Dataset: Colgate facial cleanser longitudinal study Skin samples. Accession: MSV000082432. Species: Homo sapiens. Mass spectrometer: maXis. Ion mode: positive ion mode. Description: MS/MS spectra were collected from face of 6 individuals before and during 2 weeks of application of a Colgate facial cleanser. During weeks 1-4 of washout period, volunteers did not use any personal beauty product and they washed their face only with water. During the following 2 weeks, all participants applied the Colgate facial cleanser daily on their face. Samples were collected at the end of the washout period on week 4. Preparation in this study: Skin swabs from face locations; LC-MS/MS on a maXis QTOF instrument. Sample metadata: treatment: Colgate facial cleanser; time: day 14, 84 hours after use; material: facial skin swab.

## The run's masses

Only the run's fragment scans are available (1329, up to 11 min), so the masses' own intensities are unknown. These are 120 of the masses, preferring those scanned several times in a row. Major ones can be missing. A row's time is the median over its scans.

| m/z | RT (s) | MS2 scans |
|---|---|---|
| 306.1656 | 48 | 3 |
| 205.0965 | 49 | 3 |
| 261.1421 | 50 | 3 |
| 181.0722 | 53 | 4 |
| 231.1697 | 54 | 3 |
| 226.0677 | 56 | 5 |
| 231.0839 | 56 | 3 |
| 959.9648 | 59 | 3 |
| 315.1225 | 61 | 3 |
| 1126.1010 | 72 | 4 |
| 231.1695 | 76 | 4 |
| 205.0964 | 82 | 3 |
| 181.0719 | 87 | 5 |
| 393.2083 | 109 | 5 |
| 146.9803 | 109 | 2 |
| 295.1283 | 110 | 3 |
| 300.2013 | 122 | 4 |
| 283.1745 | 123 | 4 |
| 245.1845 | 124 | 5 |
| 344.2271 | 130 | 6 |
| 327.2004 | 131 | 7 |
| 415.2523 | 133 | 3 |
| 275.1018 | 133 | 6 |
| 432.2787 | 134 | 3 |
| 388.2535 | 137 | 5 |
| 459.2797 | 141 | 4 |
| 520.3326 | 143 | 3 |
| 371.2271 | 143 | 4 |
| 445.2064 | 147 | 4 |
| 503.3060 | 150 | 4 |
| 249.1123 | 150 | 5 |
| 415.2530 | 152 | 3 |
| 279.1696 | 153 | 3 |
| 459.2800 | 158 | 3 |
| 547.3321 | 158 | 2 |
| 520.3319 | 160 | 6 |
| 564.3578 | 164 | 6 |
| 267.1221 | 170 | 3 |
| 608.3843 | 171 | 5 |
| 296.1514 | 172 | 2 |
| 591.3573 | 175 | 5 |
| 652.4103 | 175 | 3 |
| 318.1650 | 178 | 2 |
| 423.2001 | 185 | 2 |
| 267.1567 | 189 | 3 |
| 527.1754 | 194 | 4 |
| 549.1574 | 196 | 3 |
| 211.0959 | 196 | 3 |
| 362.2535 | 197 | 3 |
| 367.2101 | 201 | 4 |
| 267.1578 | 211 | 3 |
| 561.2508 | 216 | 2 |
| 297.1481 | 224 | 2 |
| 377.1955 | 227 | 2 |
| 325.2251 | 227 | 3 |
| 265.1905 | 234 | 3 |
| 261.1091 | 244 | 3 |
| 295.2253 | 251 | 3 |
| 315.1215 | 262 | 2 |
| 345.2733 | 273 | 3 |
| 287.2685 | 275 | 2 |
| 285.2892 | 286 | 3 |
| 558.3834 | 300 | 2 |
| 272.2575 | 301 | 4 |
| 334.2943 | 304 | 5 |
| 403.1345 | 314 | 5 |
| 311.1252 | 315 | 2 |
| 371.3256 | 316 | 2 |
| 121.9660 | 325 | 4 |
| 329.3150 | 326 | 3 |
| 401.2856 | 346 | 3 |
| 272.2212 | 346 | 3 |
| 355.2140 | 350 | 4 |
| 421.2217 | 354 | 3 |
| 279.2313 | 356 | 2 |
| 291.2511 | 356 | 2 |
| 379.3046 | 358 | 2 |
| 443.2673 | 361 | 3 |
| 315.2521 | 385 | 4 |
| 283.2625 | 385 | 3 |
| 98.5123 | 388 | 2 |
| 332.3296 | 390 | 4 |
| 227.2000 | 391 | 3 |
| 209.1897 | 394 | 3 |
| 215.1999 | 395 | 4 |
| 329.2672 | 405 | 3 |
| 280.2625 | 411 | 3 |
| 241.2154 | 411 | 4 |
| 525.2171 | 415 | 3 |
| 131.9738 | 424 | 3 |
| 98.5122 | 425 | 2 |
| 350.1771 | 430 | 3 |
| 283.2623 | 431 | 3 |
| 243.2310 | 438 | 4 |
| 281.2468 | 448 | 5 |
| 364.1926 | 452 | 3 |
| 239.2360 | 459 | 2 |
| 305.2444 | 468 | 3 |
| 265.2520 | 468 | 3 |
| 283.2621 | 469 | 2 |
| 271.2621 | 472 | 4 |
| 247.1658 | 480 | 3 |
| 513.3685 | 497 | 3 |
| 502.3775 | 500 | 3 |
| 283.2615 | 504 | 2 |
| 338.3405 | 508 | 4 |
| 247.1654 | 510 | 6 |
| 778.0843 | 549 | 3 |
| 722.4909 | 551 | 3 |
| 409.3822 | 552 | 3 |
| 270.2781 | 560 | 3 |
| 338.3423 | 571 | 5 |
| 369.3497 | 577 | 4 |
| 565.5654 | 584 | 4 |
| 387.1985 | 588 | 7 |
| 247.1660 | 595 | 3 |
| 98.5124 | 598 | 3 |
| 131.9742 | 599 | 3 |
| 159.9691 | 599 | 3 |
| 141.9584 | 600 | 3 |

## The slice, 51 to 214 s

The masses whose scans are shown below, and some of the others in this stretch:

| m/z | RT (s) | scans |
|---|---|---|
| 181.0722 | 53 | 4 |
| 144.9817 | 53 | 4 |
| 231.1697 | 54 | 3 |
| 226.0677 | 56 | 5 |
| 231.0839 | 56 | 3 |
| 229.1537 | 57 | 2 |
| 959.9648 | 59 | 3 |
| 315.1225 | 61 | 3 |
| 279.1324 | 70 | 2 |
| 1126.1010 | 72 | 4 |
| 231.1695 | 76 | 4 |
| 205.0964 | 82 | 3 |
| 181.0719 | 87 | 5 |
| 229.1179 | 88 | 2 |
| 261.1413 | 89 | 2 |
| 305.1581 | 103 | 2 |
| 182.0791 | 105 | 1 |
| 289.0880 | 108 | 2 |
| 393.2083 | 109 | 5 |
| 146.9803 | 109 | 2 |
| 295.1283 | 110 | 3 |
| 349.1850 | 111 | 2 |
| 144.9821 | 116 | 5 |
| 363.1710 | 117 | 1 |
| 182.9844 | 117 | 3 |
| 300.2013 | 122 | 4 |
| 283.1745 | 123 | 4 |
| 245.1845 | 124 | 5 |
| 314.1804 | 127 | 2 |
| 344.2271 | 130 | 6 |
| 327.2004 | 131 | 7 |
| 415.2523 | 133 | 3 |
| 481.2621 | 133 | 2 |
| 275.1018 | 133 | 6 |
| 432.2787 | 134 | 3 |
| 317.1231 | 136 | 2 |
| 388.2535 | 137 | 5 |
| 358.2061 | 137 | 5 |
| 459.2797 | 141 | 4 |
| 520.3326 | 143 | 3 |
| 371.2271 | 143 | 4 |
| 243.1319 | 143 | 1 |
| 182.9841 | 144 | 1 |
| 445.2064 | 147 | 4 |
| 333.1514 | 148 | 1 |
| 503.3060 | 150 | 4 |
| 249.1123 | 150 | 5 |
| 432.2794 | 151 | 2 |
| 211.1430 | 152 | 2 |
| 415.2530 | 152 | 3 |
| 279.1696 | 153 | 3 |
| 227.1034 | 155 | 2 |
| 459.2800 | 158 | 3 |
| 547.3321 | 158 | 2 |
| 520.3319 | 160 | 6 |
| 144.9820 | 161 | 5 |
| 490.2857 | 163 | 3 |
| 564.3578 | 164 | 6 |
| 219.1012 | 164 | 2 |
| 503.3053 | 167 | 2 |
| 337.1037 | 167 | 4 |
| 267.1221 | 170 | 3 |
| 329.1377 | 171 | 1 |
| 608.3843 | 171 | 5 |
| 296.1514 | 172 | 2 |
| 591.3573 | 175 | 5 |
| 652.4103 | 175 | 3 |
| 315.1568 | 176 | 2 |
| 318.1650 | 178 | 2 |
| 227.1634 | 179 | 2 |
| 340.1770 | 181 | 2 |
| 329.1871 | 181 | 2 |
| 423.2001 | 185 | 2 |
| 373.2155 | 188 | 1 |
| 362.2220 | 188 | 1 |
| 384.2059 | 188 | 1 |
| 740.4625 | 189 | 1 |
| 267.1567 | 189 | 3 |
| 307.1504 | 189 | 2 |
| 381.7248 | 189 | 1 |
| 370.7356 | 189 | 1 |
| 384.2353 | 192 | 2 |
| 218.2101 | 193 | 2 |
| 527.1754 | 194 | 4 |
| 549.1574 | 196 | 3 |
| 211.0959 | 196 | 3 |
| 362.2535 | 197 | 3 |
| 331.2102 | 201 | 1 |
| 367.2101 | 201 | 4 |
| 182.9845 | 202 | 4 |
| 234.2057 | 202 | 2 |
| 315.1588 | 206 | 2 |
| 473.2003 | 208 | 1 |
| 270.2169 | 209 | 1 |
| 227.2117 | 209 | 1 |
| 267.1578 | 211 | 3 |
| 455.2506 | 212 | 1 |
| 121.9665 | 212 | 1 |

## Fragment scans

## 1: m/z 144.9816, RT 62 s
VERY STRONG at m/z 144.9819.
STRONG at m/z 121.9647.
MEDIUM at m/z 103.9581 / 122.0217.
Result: Reads as inorganic or metal-containing ion.

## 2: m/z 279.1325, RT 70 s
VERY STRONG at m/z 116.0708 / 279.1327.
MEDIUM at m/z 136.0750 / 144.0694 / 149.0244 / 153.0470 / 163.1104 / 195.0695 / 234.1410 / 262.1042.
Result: Tentatively tyrosyl-proline, NC(Cc1ccc(O)cc1)C(=O)N1CCCC1C(=O)O or a related isomer (C14H18N2O4, [M+H]+).

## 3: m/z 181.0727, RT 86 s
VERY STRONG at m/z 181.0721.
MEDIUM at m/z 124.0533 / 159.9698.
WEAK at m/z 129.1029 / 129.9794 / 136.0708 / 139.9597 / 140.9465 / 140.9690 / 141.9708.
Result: Tentative composition C7H9N4O2+. A better scan would help confirm this.

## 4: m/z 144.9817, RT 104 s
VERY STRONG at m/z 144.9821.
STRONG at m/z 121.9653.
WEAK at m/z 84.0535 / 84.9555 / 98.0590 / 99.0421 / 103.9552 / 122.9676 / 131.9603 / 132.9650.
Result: Reads as inorganic or metal-containing ion.

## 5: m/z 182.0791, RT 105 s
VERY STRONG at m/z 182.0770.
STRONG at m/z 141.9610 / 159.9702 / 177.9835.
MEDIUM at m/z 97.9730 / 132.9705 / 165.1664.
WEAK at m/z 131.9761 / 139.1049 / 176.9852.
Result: Reads as inorganic or metal-containing ion.

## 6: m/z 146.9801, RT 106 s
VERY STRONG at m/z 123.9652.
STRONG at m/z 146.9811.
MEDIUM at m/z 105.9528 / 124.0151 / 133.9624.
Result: Reads as inorganic or metal-containing ion.

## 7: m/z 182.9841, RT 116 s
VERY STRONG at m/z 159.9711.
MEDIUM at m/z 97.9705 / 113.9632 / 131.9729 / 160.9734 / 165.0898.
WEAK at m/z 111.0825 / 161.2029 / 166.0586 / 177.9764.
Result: Reads as inorganic or metal-containing ion.

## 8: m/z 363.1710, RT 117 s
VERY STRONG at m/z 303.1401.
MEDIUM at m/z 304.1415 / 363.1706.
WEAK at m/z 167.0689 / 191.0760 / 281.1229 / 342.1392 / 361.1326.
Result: Tentative composition C22H23N2O3+. A better scan would help confirm this.

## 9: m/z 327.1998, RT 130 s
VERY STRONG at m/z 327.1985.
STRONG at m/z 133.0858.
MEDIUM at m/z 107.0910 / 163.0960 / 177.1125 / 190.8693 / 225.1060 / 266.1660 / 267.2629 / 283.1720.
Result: Tentative composition C14H31O8+. Possibly formed in the source.

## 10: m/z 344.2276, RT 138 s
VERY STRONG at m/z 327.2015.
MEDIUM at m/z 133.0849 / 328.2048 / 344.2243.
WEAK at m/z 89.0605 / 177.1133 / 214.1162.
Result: [M+NH4]+ of C14H30O8: heptaethylene glycol, OCCOCCOCCOCCOCCOCCOCCO.
Possible structures for C14H30O8 [M+NH4]+ (probability): heptaethylene glycol, OCCOCCOCCOCCOCCOCCOCCO 0.96 | other 0.04
Fragment ions: 89.0605: C4H9O2+ (piece *CCOCCO) | 133.0849: C6H13O3+ (piece *CCOCCOCCO) | 177.1133: C8H17O4+ (piece *CCOCCOCCOCCO) | 327.2015: C14H31O8+ | 344.2243: C14H34NO8+ precursor

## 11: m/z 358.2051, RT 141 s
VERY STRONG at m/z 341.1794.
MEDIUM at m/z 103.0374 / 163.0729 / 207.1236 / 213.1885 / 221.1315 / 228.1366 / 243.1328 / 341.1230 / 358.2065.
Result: The ion is C15H28N5O5+. A better scan would help confirm this.
Fragment ions: 243.1328: C11H19N2O4+ | 341.1794: C15H25N4O5+ | 358.2065: C15H28N5O5+ precursor

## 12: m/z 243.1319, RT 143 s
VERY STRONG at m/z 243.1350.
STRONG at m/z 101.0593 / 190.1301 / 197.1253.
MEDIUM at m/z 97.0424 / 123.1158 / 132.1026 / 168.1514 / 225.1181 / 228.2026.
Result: The ion is C11H19N2O4+. A better scan would help confirm this.

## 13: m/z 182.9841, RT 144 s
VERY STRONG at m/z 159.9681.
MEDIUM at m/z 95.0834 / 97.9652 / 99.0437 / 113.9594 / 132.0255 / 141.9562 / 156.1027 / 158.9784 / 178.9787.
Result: Reads as inorganic or metal-containing ion. A better scan would help confirm this.

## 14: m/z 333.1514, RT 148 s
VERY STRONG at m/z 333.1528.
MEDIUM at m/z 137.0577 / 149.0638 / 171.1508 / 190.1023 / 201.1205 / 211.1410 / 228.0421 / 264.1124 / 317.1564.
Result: No confident formula. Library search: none.

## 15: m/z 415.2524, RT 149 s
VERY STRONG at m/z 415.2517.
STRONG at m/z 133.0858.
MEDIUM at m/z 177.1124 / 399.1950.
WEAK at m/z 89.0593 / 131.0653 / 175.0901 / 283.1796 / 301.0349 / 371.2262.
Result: Likely Nonaethylene glycol, OCCOCCOCCOCCOCCOCCOCCOCCOCCO (C18H38O10, [M+H]+).
Possible structures for C18H38O10 [M+H]+ (probability): Nonaethylene glycol, OCCOCCOCCOCCOCCOCCOCCOCCOCCO 0.79 | OCCOCCOCCOCC(COCCO)COCCOCCOCCO 0.08 | COCOCOCCCOCOCCCOCOCCCOCCOCCO 0.03 | other 0.10
Fragment ions: 89.0593: C4H9O2+ (piece *CCOCCO) | 133.0858: C6H13O3+ (piece *CCOCCOCCO) | 177.1124: C8H17O4+ (piece *CCOCCOCCOCCO) | 371.2262: C16H35O9+ | 415.2517: C18H39O10+ precursor

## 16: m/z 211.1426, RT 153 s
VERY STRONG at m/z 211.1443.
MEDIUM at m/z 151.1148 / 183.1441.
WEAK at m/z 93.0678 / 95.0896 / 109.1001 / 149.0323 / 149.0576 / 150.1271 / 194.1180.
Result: Tentative composition C11H19N2O2+. A better scan would help confirm this.

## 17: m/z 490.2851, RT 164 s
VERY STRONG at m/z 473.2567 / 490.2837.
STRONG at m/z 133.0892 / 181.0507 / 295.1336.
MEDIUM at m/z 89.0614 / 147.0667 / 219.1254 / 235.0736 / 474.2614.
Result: Tentative composition C20H44NO12+. Another ion of the same compound would help confirm this.

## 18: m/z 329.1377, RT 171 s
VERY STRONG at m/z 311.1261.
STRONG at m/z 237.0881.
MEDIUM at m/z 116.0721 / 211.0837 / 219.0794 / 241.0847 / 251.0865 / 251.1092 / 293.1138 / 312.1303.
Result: C19H21O5+; most likely C19H20O5 as [M+H]+. No structure assigned.

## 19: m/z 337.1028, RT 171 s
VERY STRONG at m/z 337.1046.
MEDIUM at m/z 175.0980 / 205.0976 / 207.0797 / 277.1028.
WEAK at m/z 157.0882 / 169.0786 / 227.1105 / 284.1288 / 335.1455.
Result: Ranked ion formulas (unconfirmed): C16H21N2O2S2+, score 0.17. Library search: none.

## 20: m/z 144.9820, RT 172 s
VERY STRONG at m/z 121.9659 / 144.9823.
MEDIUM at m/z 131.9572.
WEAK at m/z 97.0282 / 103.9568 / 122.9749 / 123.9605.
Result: Reads as inorganic or metal-containing ion.

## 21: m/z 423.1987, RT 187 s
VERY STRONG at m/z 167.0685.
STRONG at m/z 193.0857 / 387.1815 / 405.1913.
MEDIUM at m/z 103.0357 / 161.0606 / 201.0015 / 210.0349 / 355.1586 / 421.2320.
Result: Tentative composition C22H31O8+. Much of the strong signal is not assigned to this ion.

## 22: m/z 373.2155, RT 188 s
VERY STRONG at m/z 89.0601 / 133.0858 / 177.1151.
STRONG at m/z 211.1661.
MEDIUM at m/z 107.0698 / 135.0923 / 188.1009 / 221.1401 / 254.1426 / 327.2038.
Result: By mass alone: 107.0698 C4H11O3+, 89.0601 C4H9O2+. Possible markers: 89.0601 (polyethylene glycol unit). No confident formula. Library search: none.

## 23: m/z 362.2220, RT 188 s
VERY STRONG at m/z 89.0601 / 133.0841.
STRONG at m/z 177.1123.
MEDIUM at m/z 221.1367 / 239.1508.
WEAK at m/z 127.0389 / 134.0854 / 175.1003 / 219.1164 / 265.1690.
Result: By mass alone: 89.0601 C4H9O2+. Possible markers: 89.0601 (polyethylene glycol unit). No confident formula. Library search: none.

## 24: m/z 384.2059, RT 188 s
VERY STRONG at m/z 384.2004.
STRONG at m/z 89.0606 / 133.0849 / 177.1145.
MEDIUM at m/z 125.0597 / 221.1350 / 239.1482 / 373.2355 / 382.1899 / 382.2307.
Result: By mass alone: 89.0606 C4H9O2+. Possible markers: 89.0606 (polyethylene glycol unit). No confident formula. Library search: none.

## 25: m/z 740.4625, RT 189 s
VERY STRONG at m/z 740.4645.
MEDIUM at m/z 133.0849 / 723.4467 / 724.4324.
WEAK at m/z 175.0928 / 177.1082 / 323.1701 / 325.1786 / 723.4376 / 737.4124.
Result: Tentative composition C32H70NO17+.

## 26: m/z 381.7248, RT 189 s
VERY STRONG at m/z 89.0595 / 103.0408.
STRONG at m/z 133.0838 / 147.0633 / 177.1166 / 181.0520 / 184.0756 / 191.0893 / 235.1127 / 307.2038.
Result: By mass alone: 89.0595 C4H9O2+. Possible markers: 89.0595 (polyethylene glycol unit). No confident formula. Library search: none.

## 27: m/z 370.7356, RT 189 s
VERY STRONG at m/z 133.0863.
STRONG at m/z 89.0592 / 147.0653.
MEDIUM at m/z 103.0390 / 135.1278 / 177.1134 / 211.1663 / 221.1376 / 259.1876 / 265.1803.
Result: By mass alone: 103.0390 C4H7O3+, 89.0592 C4H9O2+. Possible markers: 89.0592 (polyethylene glycol unit). No confident formula. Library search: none.

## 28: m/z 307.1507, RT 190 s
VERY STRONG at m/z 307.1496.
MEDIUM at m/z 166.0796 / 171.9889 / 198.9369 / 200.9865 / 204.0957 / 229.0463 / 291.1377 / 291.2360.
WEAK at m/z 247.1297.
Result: Tentative composition C15H24NaO5+. A better scan would help confirm this.

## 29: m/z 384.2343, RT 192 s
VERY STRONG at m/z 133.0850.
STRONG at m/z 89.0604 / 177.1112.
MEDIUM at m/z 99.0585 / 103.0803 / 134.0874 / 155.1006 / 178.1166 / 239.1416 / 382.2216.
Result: Tentative composition C18H35NNaO6+. Another ion of the same compound would help confirm this.
Fragment ions: 89.0604: C4H9O2+ | 133.0850: C6H13O3+ | 177.1112: C8H17O4+

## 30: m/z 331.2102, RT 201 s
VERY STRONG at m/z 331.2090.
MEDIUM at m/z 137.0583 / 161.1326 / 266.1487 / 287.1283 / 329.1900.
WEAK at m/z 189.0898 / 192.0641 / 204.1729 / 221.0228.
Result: By mass alone: 161.1326 C12H17+. No confident formula. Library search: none.

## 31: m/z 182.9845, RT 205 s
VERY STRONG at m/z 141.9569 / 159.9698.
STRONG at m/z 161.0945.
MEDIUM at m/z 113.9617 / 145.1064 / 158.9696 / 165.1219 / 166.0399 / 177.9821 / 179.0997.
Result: Reads as inorganic or metal-containing ion. A better scan would help confirm this.

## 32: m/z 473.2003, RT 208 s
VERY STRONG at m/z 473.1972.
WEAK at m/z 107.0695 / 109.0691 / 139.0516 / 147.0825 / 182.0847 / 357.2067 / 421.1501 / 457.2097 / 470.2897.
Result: By mass alone: 107.0695 C4H11O3+. No confident formula. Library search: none.

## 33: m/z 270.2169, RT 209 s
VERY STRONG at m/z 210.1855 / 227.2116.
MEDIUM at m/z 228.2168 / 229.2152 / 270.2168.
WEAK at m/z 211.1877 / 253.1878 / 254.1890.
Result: Mass differences fit HNCO to 227.2116. Ranked ion formulas (unconfirmed): C14H28N3O2+, score 0.88. The first would be C14H27N3O2 as [M+H]+. If C14H28N3O2+: assigned ions: 227.2116 C13H27N2O+, 210.1855 C13H24NO+. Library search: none.

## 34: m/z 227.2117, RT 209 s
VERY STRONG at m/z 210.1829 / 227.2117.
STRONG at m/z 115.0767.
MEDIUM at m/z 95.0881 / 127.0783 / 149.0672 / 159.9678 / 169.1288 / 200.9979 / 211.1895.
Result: Tentative composition C13H27N2O+. Much of the strong signal is not assigned to this ion.

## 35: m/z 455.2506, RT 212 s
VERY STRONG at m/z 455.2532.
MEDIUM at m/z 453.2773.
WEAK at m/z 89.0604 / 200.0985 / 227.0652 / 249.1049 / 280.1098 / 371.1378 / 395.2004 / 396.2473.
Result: By mass alone: 89.0604 C4H9O2+. Possible markers: 89.0604 (polyethylene glycol unit). No confident formula. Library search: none.

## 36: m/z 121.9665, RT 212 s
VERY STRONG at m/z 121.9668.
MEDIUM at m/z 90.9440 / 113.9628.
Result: Reads as inorganic or metal-containing ion. A better scan would help confirm this.

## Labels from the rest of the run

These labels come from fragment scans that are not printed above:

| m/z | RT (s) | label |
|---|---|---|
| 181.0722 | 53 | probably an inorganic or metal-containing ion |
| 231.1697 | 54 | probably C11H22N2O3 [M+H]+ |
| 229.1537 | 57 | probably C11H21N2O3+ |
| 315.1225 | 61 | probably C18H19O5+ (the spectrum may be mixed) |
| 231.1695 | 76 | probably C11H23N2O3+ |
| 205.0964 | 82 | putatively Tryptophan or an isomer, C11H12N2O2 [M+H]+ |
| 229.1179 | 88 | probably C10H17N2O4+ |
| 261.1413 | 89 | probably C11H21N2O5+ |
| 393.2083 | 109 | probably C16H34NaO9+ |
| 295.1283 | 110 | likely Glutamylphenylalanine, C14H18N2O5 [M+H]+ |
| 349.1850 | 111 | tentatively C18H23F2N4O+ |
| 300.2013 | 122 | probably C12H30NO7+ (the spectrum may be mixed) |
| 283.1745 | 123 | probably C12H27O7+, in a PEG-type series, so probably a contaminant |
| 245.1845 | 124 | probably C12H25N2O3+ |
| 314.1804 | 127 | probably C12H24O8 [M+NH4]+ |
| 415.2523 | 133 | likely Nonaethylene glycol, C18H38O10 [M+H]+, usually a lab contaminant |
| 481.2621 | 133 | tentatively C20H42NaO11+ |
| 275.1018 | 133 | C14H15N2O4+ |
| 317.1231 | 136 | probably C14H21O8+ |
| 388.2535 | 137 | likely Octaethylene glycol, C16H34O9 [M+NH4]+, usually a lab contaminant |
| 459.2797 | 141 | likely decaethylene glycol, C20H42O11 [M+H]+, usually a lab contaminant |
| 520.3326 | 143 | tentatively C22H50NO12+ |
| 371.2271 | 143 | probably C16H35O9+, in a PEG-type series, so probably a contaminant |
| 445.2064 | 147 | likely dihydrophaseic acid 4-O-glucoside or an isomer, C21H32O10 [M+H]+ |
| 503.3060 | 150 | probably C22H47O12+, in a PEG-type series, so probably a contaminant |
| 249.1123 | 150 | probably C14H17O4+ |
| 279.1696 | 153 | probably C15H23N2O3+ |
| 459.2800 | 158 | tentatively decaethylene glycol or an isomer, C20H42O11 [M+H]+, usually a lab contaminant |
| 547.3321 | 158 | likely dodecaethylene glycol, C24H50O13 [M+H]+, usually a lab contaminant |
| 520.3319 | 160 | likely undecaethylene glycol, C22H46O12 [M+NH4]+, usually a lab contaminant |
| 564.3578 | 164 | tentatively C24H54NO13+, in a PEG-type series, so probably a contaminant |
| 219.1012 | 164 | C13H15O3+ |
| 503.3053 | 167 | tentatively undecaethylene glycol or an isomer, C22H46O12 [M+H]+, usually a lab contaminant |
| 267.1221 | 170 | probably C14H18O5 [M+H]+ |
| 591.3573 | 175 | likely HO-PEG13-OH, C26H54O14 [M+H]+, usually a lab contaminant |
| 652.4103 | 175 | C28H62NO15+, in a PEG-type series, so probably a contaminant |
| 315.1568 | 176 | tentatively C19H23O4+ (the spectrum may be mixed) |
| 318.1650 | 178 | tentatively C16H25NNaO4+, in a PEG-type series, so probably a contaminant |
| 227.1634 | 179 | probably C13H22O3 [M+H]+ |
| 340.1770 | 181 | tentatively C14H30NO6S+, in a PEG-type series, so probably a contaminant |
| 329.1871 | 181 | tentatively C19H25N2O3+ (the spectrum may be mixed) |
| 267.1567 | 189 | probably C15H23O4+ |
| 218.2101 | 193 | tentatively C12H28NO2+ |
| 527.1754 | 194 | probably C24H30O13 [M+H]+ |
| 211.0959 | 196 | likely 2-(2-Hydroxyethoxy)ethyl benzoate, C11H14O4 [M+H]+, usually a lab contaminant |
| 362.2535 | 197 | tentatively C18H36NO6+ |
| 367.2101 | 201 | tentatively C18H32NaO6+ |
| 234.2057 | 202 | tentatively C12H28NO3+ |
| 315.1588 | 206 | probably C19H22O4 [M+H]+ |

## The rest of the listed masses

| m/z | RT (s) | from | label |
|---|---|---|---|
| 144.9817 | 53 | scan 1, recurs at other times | probably an inorganic or metal-containing ion (perhaps background, or a peak's tail) |
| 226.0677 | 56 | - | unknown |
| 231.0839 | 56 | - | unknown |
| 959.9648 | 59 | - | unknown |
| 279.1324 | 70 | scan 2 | tentatively tyrosyl-proline or an isomer, C14H18N2O4 [M+H]+ |
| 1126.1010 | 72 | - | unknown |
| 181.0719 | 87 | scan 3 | tentatively C7H9N4O2+ |
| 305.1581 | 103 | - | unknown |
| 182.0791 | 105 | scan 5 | probably an inorganic or metal-containing ion |
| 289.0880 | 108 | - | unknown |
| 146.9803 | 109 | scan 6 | probably an inorganic or metal-containing ion |
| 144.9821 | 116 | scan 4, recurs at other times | probably an inorganic or metal-containing ion (perhaps background, or a peak's tail) |
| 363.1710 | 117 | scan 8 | tentatively C22H23N2O3+ |
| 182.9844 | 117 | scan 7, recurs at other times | probably an inorganic or metal-containing ion (perhaps background, or a peak's tail) |
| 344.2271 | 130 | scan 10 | heptaethylene glycol, C14H30O8 [M+NH4]+, usually a lab contaminant |
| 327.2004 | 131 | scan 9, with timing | probably [M+H]+ of the molecule that gives 344.2271 (heptaethylene glycol), usually a lab contaminant |
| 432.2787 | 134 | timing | probably [M+NH4]+ of the molecule that gives 415.2523 (likely Nonaethylene glycol), usually a lab contaminant |
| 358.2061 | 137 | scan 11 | probably C15H28N5O5+ |
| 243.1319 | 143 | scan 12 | probably C11H19N2O4+ |
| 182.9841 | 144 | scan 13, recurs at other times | probably an inorganic or metal-containing ion (perhaps background, or a peak's tail) |
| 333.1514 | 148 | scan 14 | unknown |
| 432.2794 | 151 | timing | probably [M+NH4]+ of the molecule that gives 415.2530 (likely Nonaethylene glycol), usually a lab contaminant |
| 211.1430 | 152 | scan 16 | tentatively C11H19N2O2+ |
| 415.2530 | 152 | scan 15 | likely Nonaethylene glycol, C18H38O10 [M+H]+, usually a lab contaminant |
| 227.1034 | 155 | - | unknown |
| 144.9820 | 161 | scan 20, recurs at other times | probably an inorganic or metal-containing ion (perhaps background, or a peak's tail) |
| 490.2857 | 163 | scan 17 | tentatively C20H44NO12+ |
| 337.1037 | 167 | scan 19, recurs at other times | unknown (perhaps background, or a peak's tail) |
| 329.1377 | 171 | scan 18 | probably C19H20O5 [M+H]+ |
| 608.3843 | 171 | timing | probably [M+NH4]+ of the molecule that gives 591.3573 (likely HO-PEG13-OH), usually a lab contaminant |
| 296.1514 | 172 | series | likely an ethoxylated polymer, one of a series 44.026 Da apart in neutral mass |
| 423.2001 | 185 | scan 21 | tentatively C22H31O8+ (the spectrum may be mixed) |
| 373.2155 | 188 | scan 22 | unknown |
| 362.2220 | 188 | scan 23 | unknown |
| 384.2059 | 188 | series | likely an ethoxylated polymer, one of a series 44.026 Da apart in neutral mass |
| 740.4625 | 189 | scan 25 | tentatively C32H70NO17+, in a PEG-type series, so probably a contaminant |
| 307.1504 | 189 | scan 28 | tentatively C15H24NaO5+ |
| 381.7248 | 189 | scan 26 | unknown |
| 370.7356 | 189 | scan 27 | unknown |
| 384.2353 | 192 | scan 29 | tentatively C18H35NNaO6+ |
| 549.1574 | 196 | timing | probably [M+Na]+ of the molecule that gives 527.1754 (C24H30O13) |
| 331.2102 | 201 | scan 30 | unknown |
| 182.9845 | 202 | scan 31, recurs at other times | probably an inorganic or metal-containing ion (perhaps background, or a peak's tail) |
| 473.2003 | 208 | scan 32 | unknown |
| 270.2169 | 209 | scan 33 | unknown |
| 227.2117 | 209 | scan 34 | tentatively C13H27N2O+ (the spectrum may be mixed) |
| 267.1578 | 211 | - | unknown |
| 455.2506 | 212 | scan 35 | unknown |
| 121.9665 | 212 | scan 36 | probably an inorganic or metal-containing ion |

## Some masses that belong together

- At 130 s, 2 masses probably come from one molecule, heptaethylene glycol (C14H30O8), usually a lab contaminant: 344.2271 [M+NH4]+ and 327.2004 [M+H]+.
- At 133 s, 2 masses probably come from one molecule, likely Nonaethylene glycol (C18H38O10), usually a lab contaminant: 415.2523 [M+H]+ and 432.2787 [M+NH4]+.
- At 152 s, 2 masses probably come from one molecule, likely Nonaethylene glycol (C18H38O10), usually a lab contaminant: 415.2530 [M+H]+ and 432.2794 [M+NH4]+.
- At 175 s, 2 masses probably come from one molecule, likely HO-PEG13-OH (C26H54O14), usually a lab contaminant: 591.3573 [M+H]+ and 608.3843 [M+NH4]+.
- At 194 s, 2 masses probably come from one molecule, C24H30O13: 527.1754 [M+H]+ and 549.1574 [M+Na]+.